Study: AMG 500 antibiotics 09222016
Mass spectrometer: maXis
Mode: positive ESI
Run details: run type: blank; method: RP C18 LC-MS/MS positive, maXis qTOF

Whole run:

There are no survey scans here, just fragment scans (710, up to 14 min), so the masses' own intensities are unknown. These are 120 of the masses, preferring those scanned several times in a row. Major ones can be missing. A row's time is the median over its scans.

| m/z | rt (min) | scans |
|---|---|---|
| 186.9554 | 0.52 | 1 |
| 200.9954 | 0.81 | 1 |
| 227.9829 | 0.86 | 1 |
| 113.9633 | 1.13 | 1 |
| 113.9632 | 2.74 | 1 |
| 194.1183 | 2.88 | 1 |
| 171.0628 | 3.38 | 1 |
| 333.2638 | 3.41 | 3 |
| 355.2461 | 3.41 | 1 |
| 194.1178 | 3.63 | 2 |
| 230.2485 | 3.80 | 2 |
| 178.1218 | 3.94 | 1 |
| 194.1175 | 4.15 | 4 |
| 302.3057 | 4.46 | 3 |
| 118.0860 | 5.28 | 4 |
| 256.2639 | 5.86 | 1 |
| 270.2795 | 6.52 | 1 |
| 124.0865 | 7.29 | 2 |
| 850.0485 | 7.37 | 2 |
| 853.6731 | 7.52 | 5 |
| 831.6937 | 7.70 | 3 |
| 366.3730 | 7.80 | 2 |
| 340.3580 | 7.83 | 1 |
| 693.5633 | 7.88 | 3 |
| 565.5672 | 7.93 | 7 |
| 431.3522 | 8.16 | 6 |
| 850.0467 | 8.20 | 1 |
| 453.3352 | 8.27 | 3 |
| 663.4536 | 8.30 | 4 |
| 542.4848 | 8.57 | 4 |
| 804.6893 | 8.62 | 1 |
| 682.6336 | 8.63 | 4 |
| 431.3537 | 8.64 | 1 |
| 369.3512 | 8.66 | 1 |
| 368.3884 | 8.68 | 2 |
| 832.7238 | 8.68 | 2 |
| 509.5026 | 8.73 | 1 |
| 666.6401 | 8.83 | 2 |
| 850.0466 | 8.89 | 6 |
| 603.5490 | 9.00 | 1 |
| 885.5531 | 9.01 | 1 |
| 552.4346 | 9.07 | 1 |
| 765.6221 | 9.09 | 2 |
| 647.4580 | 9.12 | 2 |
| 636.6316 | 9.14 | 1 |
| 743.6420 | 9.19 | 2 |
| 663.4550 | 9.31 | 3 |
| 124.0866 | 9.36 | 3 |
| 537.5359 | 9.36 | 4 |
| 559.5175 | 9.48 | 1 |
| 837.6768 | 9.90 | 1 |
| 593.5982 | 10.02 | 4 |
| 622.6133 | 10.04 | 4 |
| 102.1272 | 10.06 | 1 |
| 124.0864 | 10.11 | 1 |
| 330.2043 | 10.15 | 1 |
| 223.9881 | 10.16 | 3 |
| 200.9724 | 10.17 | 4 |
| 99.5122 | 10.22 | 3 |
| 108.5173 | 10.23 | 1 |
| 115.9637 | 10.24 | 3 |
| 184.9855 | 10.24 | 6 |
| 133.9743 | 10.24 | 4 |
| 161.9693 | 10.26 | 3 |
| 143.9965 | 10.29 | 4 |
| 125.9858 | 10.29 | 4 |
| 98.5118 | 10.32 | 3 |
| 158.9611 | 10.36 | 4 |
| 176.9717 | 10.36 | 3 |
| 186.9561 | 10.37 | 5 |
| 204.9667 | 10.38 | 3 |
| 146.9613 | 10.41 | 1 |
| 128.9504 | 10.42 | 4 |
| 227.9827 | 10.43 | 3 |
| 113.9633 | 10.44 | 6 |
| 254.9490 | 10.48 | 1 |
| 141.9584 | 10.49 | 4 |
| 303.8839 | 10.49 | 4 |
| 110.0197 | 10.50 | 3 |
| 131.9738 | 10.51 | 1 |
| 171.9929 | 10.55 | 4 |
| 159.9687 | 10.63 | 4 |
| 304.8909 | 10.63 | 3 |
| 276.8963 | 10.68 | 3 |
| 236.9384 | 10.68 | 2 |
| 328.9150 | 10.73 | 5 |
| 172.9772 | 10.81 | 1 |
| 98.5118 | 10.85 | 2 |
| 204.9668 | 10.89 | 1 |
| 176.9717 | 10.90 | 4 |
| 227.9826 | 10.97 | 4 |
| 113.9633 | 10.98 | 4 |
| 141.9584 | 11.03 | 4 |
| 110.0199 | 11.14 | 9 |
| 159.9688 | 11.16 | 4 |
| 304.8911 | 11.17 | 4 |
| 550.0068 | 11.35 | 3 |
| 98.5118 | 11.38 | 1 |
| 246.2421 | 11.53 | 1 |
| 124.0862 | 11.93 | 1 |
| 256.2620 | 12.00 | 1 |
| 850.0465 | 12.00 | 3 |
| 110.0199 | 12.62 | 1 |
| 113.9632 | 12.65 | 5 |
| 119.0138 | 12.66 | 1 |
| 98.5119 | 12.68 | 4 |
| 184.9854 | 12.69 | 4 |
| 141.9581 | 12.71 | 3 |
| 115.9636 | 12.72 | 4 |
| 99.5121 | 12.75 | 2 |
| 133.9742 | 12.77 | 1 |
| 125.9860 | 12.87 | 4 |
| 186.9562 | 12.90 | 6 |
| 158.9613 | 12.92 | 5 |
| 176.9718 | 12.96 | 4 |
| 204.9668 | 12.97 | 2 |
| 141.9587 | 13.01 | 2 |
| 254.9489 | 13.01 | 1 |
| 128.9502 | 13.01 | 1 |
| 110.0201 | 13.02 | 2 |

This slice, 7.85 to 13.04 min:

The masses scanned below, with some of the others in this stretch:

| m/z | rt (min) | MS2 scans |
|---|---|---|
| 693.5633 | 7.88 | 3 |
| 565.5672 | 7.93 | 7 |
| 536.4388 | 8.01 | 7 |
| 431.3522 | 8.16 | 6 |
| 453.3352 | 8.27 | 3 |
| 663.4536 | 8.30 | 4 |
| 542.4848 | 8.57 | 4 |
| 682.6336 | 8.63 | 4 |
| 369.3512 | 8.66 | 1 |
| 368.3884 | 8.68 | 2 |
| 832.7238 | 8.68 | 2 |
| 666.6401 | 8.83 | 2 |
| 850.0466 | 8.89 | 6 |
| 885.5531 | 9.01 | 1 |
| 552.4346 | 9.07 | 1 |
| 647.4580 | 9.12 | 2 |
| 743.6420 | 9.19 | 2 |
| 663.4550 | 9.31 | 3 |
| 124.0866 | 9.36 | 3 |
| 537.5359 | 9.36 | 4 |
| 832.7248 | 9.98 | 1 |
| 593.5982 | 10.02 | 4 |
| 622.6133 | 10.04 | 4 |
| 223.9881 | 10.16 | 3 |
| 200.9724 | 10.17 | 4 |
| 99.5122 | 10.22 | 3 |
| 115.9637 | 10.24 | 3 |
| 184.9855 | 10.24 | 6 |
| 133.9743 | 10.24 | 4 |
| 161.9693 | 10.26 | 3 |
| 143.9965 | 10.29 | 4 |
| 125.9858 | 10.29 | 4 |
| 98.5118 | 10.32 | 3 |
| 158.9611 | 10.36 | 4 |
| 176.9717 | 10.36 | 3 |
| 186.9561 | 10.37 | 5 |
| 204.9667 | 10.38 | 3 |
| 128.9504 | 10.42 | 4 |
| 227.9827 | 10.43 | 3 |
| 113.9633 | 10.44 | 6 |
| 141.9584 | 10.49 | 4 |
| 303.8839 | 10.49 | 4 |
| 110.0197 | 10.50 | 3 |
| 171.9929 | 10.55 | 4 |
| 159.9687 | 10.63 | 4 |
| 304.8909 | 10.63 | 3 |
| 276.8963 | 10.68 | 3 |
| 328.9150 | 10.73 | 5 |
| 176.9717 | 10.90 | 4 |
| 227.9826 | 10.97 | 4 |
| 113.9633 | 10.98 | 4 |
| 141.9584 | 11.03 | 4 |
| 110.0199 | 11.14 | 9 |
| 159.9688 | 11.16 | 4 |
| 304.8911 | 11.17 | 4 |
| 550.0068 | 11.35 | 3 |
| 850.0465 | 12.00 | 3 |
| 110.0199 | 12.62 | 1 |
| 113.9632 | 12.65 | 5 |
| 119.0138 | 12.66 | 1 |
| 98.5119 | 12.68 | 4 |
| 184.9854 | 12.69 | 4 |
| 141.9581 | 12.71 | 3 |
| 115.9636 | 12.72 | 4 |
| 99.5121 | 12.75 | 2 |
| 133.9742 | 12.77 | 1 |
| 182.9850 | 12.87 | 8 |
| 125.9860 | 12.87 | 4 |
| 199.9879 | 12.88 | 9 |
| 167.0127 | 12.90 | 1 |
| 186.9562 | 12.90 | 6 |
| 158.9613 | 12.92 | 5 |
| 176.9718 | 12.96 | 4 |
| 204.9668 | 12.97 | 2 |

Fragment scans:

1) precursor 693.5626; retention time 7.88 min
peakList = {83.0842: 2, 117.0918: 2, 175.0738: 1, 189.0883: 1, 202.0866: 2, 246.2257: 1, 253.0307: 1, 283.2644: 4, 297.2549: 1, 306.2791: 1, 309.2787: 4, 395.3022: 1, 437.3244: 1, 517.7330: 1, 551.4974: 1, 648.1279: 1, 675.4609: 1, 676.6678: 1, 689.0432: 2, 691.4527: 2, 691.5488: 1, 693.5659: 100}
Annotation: No confident formula. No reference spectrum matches.

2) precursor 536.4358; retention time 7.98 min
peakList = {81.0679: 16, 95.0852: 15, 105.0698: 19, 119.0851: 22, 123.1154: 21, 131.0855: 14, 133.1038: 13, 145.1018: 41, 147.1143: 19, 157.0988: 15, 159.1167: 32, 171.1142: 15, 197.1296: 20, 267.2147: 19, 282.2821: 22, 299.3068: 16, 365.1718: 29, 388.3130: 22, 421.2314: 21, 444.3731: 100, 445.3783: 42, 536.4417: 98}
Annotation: No confident formula. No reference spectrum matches.

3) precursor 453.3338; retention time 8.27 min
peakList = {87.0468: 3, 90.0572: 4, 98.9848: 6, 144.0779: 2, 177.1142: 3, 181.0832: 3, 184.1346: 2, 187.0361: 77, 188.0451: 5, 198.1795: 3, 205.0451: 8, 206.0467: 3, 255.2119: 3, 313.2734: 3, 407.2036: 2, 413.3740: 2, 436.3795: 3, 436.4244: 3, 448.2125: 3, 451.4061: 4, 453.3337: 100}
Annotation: Ion formula probably C30H45O3+. A better scan would help confirm this.

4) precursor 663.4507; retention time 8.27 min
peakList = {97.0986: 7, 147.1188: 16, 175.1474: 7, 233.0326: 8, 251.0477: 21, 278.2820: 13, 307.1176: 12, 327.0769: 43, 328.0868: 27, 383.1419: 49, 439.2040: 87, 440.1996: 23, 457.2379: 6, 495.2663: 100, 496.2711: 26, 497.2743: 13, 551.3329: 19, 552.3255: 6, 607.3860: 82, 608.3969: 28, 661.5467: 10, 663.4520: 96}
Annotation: Likely Tris(2,4-di-tert-butylphenyl)phosphate, CC(C)(C)c1ccc(OP(=O)(Oc2ccc(C(C)(C)C)cc2C(C)(C)C)Oc2ccc(C(C)(C)C)cc2C(C)(C)C)c(C(C)(C)C)c1 (C42H63O4P, [M+H]+). Estimated probability 0.77.
Ranked candidates for C42H63O4P [M+H]+: Tris(2,4-di-tert-butylphenyl)phosphate, CC(C)(C)c1ccc(OP(=O)(Oc2ccc(C(C)(C)C)cc2C(C)(C)C)Oc2ccc(C(C)(C)C)cc2C(C)(C)C)c(C(C)(C)C)c1, p=0.77; something else, p=0.23
Fragment ions: m/z 175.1474 C13H19+; m/z 327.0769 C18H16O4P+; m/z 383.1419 C22H24O4P+; m/z 439.2040 C26H32O4P+; m/z 495.2663 C30H40O4P+; m/z 608.3969 C38H57O4P+•; m/z 663.4520 C42H64O4P+ precursor

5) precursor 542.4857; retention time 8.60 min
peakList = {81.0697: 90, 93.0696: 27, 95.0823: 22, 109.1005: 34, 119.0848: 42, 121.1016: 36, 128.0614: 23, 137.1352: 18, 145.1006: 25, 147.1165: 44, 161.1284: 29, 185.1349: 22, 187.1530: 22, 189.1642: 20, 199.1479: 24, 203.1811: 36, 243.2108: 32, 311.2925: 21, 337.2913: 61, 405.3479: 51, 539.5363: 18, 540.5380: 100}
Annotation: No confident formula. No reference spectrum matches.

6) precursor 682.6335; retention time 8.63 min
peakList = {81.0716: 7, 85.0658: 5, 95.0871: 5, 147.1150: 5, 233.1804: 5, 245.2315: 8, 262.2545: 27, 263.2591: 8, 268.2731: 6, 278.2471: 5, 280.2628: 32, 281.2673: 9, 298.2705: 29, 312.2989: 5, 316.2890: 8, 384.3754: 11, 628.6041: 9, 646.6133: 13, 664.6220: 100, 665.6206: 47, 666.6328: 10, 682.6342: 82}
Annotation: Likely formula C42H83NO5 ([M+H]+, ion C42H84NO5+). Estimated probability 0.93. Likely class: Sphingolipids. A better scan would help confirm this.
Fragment ions: m/z 278.2471 C18H32NO+; m/z 280.2628 C18H34NO+; m/z 628.6041 C42H78NO2+; m/z 646.6133 C42H80NO3+; m/z 664.6220 C42H82NO4+; m/z 682.6342 C42H84NO5+ precursor

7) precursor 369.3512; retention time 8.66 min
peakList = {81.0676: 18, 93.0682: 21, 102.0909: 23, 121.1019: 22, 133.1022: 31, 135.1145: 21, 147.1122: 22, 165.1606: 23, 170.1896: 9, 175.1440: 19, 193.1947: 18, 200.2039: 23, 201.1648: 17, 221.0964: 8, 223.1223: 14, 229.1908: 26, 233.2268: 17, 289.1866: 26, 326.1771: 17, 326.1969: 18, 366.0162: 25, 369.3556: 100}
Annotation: Ion formula probably C27H45+.

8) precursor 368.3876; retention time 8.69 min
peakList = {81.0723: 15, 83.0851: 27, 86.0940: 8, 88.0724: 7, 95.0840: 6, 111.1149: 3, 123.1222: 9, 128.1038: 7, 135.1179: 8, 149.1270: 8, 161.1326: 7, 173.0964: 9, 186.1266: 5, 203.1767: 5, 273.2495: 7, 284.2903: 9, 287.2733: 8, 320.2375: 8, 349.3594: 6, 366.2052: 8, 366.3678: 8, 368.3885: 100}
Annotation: No confident formula. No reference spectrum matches.

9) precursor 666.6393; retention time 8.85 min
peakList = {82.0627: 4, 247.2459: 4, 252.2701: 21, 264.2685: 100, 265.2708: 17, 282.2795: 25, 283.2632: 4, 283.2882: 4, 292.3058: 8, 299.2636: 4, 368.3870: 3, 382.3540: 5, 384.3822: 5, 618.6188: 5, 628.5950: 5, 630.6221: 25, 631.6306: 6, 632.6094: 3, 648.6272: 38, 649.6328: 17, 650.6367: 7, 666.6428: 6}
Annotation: Likely formula C42H83NO4 ([M+H]+, ion C42H84NO4+). Estimated probability 0.97.
Fragment ions: m/z 252.2701 C17H34N+; m/z 264.2685 C18H34N+; m/z 282.2795 C18H36NO+; m/z 384.3822 C24H50NO2+; m/z 618.6188 C41H80NO2+; m/z 630.6221 C42H80NO2+; m/z 648.6272 C42H82NO3+; m/z 666.6428 C42H84NO4+ precursor

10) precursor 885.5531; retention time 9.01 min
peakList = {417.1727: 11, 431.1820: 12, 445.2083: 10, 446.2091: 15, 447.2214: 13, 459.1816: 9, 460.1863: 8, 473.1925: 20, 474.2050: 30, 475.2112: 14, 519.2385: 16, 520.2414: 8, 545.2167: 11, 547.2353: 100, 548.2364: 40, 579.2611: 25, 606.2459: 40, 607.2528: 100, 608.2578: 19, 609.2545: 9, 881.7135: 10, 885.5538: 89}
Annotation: Ion formula probably C55H73N4O6+. A better scan would help confirm this. Estimated probability 0.64.
Ranked candidates for C55H72N4O6 [M+H]+: Pheophytin-b, C=Cc1c(C)c2cc3nc(c4c5[nH]c(cc6nc(cc1[nH]2)C(C=O)=C6CC)c(C)c5C(=O)C4C(=O)OC)C(CCC(=O)OCC=C(C)CCCC(C)CCCC(C)CCCC(C)C)C3C, p=0.11; C=CC1=C(C)c2cc3[nH]c(c4c5nc(cc6[nH]c(cc1n2)c(C=O)c6CC)C(C)=C5C(=O)C4C(=O)OC)C(CCC(=O)OCC=C(C)CCCC(C)CCCC(C)CCCC(C)C)C3C, p=0.06; something else, p=0.83
Fragment ions: m/z 417.1727 C27H21N4O+; m/z 431.1820 C34H23+; m/z 445.2083 C22H29N4O6+; m/z 447.2214 C22H31N4O6+; m/z 460.1863 C26H26N3O5+; m/z 519.2385 C32H31N4O3+; m/z 545.2167 C33H29N4O4+; m/z 547.2353 C33H31N4O4+; m/z 579.2611 C34H35N4O5+; m/z 606.2459 C35H34N4O6+•; m/z 607.2528 C35H35N4O6+; m/z 885.5538 C55H73N4O6+ precursor

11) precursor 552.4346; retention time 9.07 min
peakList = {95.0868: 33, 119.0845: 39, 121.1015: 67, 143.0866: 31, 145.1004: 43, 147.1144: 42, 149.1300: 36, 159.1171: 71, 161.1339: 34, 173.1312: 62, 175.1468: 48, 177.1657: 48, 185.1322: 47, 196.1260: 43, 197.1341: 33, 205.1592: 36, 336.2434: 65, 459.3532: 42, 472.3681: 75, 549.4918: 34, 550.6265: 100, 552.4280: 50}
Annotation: No confident formula. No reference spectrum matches.

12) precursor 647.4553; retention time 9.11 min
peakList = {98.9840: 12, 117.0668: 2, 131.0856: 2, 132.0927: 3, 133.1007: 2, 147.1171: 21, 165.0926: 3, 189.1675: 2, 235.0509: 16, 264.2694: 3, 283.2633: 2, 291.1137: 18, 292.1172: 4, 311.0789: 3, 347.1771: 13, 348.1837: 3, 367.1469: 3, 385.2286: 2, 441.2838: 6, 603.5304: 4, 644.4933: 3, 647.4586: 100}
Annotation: [M+H]+ of C42H63O3P; a weak lead is Irgafos 168, CC(C)(C)c1ccc(OP(Oc2ccc(C(C)(C)C)cc2C(C)(C)C)Oc2ccc(C(C)(C)C)cc2C(C)(C)C)c(C(C)(C)C)c1 or something close to it. A better scan would help confirm this. Estimated probability 0.52.
Ranked candidates for C42H63O3P [M+H]+: Irgafos 168, CC(C)(C)c1ccc(OP(Oc2ccc(C(C)(C)C)cc2C(C)(C)C)Oc2ccc(C(C)(C)C)cc2C(C)(C)C)c(C(C)(C)C)c1, p=0.31; tris(2,6-ditert-butylphenyl) phosphite, CC(C)(C)c1cccc(C(C)(C)C)c1OP(Oc1c(C(C)(C)C)cccc1C(C)(C)C)Oc1c(C(C)(C)C)cccc1C(C)(C)C, p=0.05; something else, p=0.64
Fragment ions: m/z 131.0856 C10H11+; m/z 132.0927 C10H12+•; m/z 133.1007 C10H13+; m/z 147.1171 C11H15+; m/z 235.0509 C12H12O3P+; m/z 291.1137 C16H20O3P+; m/z 348.1837 C20H29O3P+•; m/z 367.1469 C22H24O3P+; m/z 647.4586 C42H64O3P+ precursor

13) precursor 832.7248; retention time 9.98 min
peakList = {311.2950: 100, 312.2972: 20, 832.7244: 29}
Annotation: [M+NH4]+ of C48H94O9; a weak lead is CCCCCCCCCCCCCCCCCC(=O)OCCOCCOCCOCCOCCOCCOC(=O)CCCCCCCCCCCCCCCCC or something close to it. Estimated probability 0.51.
Fragment ions: m/z 311.2950 C20H39O2+; m/z 832.7244 C48H98NO9+ precursor

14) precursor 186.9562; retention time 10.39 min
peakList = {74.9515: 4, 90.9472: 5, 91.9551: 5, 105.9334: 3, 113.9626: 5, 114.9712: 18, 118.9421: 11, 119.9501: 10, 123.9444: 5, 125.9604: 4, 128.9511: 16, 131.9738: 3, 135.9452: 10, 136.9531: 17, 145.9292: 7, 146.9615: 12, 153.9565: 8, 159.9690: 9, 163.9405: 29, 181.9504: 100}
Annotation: Reads as inorganic or metal-containing ion. Estimated probability 0.80.

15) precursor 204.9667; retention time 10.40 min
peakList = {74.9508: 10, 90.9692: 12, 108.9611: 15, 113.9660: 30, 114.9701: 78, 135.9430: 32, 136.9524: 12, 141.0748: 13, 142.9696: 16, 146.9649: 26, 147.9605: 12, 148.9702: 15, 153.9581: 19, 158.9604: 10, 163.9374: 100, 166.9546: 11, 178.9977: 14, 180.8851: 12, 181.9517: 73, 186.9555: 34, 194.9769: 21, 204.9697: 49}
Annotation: Reads as inorganic or metal-containing ion. A better scan would help confirm this. Estimated probability 0.78.

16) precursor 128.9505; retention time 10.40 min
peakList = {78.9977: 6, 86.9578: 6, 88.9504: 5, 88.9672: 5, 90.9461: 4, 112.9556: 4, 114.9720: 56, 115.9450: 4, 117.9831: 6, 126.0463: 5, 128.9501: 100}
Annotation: Reads as inorganic or metal-containing ion. Estimated probability 0.80.

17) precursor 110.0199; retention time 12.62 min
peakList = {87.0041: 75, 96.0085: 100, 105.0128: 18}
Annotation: Reads as inorganic or metal-containing ion. A better scan would help confirm this. Estimated probability 0.90.

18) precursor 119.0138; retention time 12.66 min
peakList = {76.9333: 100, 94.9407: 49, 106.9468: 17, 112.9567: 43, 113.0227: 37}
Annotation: Reads as inorganic or metal-containing ion. Estimated probability 0.80.

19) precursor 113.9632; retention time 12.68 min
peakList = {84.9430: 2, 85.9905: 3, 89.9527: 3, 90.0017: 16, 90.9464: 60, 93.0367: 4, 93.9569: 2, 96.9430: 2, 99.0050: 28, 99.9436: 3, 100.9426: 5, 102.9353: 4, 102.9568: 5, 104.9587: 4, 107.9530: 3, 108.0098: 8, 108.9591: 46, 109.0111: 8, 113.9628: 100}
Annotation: Reads as inorganic or metal-containing ion. Estimated probability 0.80.

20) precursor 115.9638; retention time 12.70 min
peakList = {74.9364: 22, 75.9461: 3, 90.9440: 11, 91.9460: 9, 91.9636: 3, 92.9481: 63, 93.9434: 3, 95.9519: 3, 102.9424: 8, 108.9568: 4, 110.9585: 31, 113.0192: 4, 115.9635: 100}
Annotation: Reads as inorganic or metal-containing ion. Estimated probability 0.80.

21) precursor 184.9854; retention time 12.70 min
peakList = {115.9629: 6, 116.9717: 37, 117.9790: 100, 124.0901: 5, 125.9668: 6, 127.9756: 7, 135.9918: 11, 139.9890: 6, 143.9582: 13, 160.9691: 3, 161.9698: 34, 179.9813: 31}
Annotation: Reads as inorganic or metal-containing ion. Estimated probability 0.80.

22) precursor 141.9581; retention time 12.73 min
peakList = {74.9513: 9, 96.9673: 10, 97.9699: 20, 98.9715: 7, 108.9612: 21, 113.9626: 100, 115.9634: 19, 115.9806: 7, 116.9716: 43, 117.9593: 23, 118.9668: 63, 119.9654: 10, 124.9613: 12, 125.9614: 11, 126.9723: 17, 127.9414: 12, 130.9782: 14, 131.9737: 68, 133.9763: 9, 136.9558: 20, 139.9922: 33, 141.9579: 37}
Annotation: Reads as inorganic or metal-containing ion. Estimated probability 0.80.

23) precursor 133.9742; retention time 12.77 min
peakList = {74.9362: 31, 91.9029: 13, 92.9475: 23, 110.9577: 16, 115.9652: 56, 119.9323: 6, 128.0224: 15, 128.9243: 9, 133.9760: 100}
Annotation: Reads as inorganic or metal-containing ion. Estimated probability 0.80.

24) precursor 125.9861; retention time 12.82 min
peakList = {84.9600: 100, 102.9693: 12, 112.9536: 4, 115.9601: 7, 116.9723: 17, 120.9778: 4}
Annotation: Reads as calcium adduct ion (CaC3H4NO2+). Estimated probability 0.65.

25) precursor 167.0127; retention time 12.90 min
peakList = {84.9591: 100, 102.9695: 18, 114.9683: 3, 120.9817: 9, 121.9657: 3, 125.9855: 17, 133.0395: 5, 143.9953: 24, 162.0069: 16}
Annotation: Reads as inorganic or metal-containing ion. Estimated probability 0.80.

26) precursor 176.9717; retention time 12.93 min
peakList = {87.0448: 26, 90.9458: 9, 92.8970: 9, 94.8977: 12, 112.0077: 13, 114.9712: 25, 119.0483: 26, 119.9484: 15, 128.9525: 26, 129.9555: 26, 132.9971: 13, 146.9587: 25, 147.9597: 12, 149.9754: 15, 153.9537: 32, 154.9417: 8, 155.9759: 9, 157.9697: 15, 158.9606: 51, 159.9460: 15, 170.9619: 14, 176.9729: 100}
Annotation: Neutral losses: NH3 to 159.9460, H2O to 158.9606. No confident formula. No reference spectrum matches.

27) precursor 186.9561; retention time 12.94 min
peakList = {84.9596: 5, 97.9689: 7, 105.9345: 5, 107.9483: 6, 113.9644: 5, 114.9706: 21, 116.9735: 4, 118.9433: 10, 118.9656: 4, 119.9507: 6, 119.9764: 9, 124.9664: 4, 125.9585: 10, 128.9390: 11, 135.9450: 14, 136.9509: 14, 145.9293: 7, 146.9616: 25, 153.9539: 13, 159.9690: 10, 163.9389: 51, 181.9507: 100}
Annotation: Reads as inorganic or metal-containing ion. Estimated probability 0.80.

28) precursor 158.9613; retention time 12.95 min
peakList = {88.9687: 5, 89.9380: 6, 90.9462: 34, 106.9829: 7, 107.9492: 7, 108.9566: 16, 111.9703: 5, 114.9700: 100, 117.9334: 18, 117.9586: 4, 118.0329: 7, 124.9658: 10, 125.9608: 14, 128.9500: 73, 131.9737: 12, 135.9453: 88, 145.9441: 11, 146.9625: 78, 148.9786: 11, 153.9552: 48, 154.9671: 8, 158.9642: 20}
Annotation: Reads as salt cluster ion. Estimated probability 0.80.

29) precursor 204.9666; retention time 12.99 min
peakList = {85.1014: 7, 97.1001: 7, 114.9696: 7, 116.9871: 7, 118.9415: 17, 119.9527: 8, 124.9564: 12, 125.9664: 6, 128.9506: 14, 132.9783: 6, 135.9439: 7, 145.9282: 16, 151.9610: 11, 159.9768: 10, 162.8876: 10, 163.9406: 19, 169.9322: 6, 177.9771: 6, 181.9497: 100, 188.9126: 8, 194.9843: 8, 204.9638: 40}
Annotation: Reads as inorganic or metal-containing ion. A better scan would help confirm this. Estimated probability 0.78.

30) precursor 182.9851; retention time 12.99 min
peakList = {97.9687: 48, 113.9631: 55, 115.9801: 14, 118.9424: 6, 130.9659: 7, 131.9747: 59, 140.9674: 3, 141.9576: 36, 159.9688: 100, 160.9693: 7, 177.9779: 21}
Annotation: Reads as inorganic or metal-containing ion. Estimated probability 0.80.

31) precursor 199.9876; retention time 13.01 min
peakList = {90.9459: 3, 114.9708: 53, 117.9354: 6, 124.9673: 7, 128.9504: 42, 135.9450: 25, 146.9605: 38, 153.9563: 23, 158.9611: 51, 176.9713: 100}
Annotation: Reads as inorganic or metal-containing ion. Estimated probability 0.80.

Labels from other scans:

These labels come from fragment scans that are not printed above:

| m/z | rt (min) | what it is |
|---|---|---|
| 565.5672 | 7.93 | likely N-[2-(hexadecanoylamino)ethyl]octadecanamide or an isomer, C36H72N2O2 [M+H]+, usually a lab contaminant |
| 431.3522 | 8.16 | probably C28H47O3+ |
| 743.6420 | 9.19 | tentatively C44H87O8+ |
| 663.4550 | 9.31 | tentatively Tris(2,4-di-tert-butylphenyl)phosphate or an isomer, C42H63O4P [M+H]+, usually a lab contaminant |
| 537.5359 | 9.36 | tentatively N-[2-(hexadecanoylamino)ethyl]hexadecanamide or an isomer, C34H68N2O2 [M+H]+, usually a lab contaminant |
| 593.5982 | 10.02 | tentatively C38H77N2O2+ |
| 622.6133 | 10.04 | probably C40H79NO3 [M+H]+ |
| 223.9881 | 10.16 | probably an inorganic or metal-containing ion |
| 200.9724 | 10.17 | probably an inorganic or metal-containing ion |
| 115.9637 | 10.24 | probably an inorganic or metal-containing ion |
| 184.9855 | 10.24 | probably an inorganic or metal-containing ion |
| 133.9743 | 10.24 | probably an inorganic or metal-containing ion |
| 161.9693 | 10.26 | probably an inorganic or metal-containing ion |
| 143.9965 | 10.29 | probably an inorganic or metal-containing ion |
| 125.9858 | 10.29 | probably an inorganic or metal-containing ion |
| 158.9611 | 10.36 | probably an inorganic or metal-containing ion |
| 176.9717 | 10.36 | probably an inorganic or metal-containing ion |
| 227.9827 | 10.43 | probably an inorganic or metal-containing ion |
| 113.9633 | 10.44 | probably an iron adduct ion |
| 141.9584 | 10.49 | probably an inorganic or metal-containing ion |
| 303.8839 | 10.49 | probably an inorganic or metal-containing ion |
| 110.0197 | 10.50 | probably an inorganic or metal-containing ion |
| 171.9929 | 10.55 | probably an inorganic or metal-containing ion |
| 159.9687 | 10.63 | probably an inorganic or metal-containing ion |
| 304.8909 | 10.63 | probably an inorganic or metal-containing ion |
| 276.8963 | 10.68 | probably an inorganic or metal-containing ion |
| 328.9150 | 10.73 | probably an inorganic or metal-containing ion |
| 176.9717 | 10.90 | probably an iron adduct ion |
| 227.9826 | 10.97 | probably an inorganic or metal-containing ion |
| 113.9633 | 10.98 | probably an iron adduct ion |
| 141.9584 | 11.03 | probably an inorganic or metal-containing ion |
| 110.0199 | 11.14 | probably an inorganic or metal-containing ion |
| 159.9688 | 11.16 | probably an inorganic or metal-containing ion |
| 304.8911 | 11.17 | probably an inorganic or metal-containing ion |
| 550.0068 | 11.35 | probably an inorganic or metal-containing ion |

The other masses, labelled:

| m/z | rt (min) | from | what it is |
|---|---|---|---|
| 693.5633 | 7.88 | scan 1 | no label |
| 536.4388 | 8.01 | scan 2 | no label |
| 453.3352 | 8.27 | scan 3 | tentatively C30H45O3+ |
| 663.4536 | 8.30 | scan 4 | likely Tris(2,4-di-tert-butylphenyl)phosphate, C42H63O4P [M+H]+, usually a lab contaminant |
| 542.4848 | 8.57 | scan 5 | no label |
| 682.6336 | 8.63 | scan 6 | probably C42H83NO5 [M+H]+ |
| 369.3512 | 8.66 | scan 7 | tentatively C27H45+ |
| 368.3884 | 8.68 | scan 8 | no label |
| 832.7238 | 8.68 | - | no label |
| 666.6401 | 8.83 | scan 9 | probably C42H83NO4 [M+H]+ |
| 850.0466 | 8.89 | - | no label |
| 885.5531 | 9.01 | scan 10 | tentatively C55H73N4O6+ |
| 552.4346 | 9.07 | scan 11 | no label |
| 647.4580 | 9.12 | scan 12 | tentatively Irgafos 168 or an isomer, C42H63O3P [M+H]+, usually a lab contaminant |
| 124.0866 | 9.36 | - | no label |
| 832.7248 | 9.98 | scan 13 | tentatively CCCCCCCCCCCCCCCCCC(=O)OCCOCCOCCOCCOCCOCCOC(=O)CCCCCCCCCCCCCCCCC or an isomer, C48H94O9 [M+NH4]+, usually a lab contaminant |
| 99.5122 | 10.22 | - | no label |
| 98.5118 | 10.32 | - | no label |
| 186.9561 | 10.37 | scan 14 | probably an inorganic or metal-containing ion |
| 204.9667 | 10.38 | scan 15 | probably an inorganic or metal-containing ion |
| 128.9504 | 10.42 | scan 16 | probably an inorganic or metal-containing ion |
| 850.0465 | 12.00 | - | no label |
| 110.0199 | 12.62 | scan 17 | probably an inorganic or metal-containing ion |
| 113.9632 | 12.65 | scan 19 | probably an inorganic or metal-containing ion |
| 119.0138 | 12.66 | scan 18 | probably an inorganic or metal-containing ion |
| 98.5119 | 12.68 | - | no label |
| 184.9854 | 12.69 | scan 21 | probably an inorganic or metal-containing ion |
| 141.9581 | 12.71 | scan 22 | probably an inorganic or metal-containing ion |
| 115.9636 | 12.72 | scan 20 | probably an inorganic or metal-containing ion |
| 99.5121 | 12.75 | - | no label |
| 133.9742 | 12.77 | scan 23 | probably an inorganic or metal-containing ion |
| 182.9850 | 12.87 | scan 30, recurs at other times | probably an inorganic or metal-containing ion (perhaps background, or a peak's tail) |
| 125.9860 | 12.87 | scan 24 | probably a calcium adduct ion |
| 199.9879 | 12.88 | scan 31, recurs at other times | probably an inorganic or metal-containing ion (perhaps background, or a peak's tail) |
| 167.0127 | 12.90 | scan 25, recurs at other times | probably an inorganic or metal-containing ion (perhaps background, or a peak's tail) |
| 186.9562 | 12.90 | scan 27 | probably an inorganic or metal-containing ion |
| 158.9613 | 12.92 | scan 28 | probably a salt cluster ion |
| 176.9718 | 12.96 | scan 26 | no label |
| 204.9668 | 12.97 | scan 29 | probably an inorganic or metal-containing ion |